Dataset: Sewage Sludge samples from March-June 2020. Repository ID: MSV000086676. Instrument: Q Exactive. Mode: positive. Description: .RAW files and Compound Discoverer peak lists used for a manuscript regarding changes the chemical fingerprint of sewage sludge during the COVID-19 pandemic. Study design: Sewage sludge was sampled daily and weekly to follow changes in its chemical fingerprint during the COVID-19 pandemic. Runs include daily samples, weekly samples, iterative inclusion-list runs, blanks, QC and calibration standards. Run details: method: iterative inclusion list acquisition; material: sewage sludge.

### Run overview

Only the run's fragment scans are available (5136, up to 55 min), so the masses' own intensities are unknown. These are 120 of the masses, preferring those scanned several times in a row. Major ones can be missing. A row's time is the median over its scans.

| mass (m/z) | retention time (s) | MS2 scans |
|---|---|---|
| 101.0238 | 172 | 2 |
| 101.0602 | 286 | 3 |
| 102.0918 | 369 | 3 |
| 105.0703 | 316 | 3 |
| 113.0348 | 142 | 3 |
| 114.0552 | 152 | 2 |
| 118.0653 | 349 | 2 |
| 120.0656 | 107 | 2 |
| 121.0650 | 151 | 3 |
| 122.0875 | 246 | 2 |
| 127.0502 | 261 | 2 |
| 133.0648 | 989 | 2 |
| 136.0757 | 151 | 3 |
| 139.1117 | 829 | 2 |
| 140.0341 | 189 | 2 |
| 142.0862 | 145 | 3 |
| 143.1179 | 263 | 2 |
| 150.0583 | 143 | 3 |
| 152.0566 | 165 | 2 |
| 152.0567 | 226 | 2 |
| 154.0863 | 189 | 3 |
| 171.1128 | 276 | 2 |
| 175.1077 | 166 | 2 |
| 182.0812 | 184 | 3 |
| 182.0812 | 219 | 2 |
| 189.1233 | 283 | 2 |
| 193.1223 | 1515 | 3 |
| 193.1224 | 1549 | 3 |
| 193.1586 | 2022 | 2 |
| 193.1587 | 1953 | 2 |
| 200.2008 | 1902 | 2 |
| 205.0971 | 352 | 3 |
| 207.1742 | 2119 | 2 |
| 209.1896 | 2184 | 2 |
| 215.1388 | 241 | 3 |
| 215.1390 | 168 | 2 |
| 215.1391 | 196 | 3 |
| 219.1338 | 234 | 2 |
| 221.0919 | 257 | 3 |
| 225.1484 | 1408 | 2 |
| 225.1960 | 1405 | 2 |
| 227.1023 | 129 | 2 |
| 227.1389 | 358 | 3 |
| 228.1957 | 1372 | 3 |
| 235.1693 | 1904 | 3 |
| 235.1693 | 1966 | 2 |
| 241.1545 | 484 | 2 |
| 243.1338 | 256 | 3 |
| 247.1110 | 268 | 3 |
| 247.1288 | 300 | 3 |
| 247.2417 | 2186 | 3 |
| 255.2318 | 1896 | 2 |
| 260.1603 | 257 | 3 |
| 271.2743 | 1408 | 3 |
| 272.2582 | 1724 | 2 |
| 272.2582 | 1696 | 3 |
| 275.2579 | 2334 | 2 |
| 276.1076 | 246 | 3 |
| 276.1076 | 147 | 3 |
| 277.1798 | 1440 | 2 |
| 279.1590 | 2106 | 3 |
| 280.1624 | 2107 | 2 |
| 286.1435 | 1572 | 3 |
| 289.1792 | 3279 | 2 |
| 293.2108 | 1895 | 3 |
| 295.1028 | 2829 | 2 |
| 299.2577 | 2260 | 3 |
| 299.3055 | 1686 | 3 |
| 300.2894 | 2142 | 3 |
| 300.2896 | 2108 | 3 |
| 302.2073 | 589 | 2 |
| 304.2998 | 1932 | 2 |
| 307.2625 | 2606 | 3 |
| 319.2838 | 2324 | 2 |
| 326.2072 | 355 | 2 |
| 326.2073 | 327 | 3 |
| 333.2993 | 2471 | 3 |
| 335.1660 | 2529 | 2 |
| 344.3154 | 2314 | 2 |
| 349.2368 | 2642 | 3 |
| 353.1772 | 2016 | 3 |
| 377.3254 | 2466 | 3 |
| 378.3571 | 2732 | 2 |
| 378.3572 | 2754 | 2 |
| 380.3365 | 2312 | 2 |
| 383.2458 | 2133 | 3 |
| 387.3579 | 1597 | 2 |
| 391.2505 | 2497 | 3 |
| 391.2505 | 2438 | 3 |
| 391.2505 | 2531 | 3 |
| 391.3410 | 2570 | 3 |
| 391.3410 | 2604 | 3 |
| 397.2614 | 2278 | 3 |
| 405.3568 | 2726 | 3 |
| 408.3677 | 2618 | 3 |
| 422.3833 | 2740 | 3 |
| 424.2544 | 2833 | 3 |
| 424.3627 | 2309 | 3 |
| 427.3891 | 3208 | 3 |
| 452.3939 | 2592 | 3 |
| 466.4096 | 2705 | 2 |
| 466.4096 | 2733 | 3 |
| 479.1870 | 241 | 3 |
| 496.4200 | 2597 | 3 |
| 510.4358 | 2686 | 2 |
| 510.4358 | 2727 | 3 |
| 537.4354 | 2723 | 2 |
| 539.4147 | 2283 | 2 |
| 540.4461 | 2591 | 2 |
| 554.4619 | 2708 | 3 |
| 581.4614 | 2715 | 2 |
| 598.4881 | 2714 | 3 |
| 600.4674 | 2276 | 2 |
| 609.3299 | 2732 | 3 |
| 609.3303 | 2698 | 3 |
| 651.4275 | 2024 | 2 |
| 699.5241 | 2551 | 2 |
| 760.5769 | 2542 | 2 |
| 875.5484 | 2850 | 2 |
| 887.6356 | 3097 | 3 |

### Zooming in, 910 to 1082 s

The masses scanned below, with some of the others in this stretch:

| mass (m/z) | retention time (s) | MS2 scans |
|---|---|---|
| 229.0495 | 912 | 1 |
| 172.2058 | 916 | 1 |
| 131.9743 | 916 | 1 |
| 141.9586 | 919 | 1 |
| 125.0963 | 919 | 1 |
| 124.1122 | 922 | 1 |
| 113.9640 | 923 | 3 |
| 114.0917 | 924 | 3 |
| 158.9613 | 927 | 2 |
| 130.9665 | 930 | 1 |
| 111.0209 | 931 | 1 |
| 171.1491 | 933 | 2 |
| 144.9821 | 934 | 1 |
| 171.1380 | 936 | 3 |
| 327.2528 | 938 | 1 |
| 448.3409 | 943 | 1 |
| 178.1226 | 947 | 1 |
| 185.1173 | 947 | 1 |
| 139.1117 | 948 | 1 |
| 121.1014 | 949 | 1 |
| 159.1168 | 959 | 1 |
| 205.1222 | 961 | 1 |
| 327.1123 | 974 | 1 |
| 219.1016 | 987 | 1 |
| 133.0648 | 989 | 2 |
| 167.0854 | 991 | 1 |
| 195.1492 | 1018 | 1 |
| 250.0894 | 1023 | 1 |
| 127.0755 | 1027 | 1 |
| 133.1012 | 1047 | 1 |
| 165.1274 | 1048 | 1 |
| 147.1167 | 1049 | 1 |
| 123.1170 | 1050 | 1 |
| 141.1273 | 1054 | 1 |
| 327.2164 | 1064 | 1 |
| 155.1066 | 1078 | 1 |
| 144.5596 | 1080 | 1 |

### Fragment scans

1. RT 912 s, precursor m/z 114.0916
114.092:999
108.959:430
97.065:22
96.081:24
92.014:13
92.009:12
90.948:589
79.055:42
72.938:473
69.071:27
Ion formula probably C6H12NO+. Some main peaks are unassigned, so the spectrum may be mixed.

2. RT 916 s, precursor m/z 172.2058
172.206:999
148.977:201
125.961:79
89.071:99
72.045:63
The ion is C11H26N+.

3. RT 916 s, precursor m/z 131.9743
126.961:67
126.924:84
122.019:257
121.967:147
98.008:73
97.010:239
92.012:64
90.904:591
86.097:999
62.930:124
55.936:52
Likely inorganic or metal-containing ion. A better scan would help confirm this.

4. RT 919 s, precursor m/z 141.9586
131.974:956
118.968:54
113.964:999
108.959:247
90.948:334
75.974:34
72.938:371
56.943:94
Likely inorganic or metal-containing ion.

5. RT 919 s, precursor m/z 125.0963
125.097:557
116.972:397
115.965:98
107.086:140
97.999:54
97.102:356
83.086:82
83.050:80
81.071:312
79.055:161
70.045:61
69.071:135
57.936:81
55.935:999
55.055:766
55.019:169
The ion is C8H13O+.
Peak formulas, by exact mass:
  125.097 C8H13O+ (precursor)
  107.086 C8H11+
  97.102 C7H13+
  83.086 C6H11+
  83.050 C5H7O+
  81.071 C6H9+
  79.055 C6H7+
  69.071 C5H9+
  55.055 C4H7+
  55.019 C3H3O+

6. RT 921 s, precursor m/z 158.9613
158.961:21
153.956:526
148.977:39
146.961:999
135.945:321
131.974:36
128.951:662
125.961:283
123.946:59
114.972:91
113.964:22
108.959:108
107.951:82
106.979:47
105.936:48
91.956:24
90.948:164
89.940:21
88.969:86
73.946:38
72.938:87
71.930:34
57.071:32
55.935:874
Likely salt cluster ion.

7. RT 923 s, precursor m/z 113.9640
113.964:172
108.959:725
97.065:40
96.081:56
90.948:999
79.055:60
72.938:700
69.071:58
Probably not a sample metabolite as such: iron adduct ion, FeC2H4NO+.

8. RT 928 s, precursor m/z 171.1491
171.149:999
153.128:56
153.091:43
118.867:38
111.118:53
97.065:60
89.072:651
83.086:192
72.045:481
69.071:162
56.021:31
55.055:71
Tentatively 3-Cyclohexyl-1,1-dimethylurea, CN(C)C(=O)NC1CCCCC1 (C9H18N2O, [M+H]+).
Peak formulas, by exact mass:
  171.149 C9H19N2O+ (precursor)
  111.118 C8H15+
  97.065 C6H9O+
  89.072 C3H9N2O+
  83.086 C6H11+
  72.045 C3H6NO+
  69.071 C5H9+
  55.055 C4H7+
Chance of each structure for C9H18N2O [M+H]+:
  60% 3-Cyclohexyl-1,1-dimethylurea, CN(C)C(=O)NC1CCCCC1
  40% other

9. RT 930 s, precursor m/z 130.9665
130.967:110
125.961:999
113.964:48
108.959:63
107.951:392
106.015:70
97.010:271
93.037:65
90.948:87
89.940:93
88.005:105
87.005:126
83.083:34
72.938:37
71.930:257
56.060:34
Likely inorganic or metal-containing ion.

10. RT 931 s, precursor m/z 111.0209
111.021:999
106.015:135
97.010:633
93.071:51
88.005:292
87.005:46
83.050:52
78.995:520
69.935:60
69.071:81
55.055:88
Precursor loses CH4O to 78.995. No confident formula. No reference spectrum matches.

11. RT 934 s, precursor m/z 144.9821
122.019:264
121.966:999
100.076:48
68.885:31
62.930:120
Likely inorganic or metal-containing ion.

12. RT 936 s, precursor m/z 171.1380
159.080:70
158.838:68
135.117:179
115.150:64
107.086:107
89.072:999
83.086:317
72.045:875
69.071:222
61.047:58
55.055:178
C10H19O2+; most likely C10H18O2 as [M+H]+. No structure assigned.

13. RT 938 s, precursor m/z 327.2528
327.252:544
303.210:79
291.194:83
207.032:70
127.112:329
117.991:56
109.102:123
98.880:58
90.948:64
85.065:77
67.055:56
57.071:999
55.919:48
Small ions: 127.112 C8H15O+, 109.102 C8H13+, 85.065 C5H9O+, 67.055 C5H7+. No confident formula. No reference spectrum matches.

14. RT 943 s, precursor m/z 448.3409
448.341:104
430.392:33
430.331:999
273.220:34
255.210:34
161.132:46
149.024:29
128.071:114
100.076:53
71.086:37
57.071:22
The ion is C27H46NO4+.

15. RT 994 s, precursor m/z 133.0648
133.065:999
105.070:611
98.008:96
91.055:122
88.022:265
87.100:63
The ion is C9H9O+.
Peak formulas, by exact mass:
  133.065 C9H9O+ (precursor)
  105.070 C8H9+
  91.055 C7H7+

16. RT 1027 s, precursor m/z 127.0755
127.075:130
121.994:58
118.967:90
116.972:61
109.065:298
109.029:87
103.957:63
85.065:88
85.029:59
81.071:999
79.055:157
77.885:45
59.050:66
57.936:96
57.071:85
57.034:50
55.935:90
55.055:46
C7H11O2+; most likely C7H10O2 as [M+H]+. No structure assigned.
Peak formulas, by exact mass:
  127.075 C7H11O2+ (precursor)
  109.065 C7H9O+
  85.065 C5H9O+
  85.029 C4H5O2+
  81.071 C6H9+
  79.055 C6H7+
  59.050 C3H7O+
  57.071 C4H9+
  57.034 C3H5O+
  55.055 C4H7+
Chance of each structure for C7H10O2 [M+H]+:
  9% 1-Cyclohexene-1-carboxylic acid, O=C(O)C1=CCCCC1
  4% 2,4-dimethyl-2,3-dihydropyran-6-one, CC1=CC(=O)OC(C)C1
  87% other

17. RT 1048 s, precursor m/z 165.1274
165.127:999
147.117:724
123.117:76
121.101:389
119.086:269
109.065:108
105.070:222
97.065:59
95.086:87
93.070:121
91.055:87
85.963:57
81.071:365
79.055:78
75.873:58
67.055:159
C11H17O+; most likely C11H16O as [M+H]+. No structure assigned. Class: Organooxygen compounds.
Peak formulas, by exact mass:
  165.127 C11H17O+ (precursor)
  147.117 C11H15+
  123.117 C9H15+
  121.101 C9H13+
  119.086 C9H11+
  109.065 C7H9O+
  105.070 C8H9+
  97.065 C6H9O+
  95.086 C7H11+
  93.070 C7H9+
  91.055 C7H7+
  81.071 C6H9+
  79.055 C6H7+
  67.055 C5H7+
Chance of each structure for C11H16O [M+H]+:
  10% bicyclo[5.3.1]undec-7-en-2-one, O=C1CCCCC2=CCCC1C2
  90% other

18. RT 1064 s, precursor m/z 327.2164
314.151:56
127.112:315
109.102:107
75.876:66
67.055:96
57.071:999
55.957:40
Small ions: 127.112 C8H15O+, 109.102 C8H13+. No confident formula. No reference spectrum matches.

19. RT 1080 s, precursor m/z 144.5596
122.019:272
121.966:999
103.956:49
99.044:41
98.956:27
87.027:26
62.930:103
Likely inorganic or metal-containing ion.

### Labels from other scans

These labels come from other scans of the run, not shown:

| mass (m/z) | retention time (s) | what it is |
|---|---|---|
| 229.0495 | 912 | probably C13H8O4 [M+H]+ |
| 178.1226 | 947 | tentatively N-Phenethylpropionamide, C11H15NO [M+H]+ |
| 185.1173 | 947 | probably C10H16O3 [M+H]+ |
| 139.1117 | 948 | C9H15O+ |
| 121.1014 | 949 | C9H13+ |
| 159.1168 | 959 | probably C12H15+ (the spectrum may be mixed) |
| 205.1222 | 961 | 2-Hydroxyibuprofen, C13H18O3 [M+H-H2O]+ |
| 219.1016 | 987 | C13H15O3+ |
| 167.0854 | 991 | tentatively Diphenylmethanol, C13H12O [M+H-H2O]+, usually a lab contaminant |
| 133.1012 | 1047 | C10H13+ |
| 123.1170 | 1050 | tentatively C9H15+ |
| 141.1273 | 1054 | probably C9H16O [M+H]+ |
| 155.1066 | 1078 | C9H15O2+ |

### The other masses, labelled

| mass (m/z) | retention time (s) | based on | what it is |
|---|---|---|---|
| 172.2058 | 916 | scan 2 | probably C11H26N+ |
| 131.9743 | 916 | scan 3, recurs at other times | probably an inorganic or metal-containing ion (perhaps background, or a peak's tail) |
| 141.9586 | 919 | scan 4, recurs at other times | probably an inorganic or metal-containing ion (perhaps background, or a peak's tail) |
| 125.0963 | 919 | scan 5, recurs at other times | C8H13O+ (perhaps background, or a peak's tail) |
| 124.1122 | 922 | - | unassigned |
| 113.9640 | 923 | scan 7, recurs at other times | probably an iron adduct ion (perhaps background, or a peak's tail) |
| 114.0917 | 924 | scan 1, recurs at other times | tentatively C6H12NO+ (the spectrum may be mixed) (perhaps background, or a peak's tail) |
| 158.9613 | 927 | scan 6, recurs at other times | probably a salt cluster ion (perhaps background, or a peak's tail) |
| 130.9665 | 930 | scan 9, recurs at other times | probably an inorganic or metal-containing ion (perhaps background, or a peak's tail) |
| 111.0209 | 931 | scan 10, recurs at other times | unassigned (perhaps background, or a peak's tail) |
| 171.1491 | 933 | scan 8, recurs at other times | tentatively 3-Cyclohexyl-1,1-dimethylurea, C9H18N2O [M+H]+ (perhaps background, or a peak's tail) |
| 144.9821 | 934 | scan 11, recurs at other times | probably an inorganic or metal-containing ion (perhaps background, or a peak's tail) |
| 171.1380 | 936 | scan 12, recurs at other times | probably C10H18O2 [M+H]+ (perhaps background, or a peak's tail) |
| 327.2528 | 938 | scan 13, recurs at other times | unassigned (perhaps background, or a peak's tail) |
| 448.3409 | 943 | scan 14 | probably C27H46NO4+ |
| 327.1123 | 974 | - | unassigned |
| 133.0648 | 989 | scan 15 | C9H9O+ |
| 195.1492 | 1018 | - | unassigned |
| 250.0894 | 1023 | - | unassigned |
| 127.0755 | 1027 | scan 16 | probably C7H10O2 [M+H]+ |
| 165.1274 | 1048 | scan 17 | probably C11H16O [M+H]+ |
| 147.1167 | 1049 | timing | probably [M+H-H2O]+ of the molecule that gives 165.1274 (C11H16O) |
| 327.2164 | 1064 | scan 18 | unassigned |
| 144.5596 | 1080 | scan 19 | probably an inorganic or metal-containing ion |

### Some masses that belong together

- At 1048 s, 2 masses probably come from one molecule, C11H16O: 165.1274 [M+H]+ and 147.1167 [M+H-H2O]+.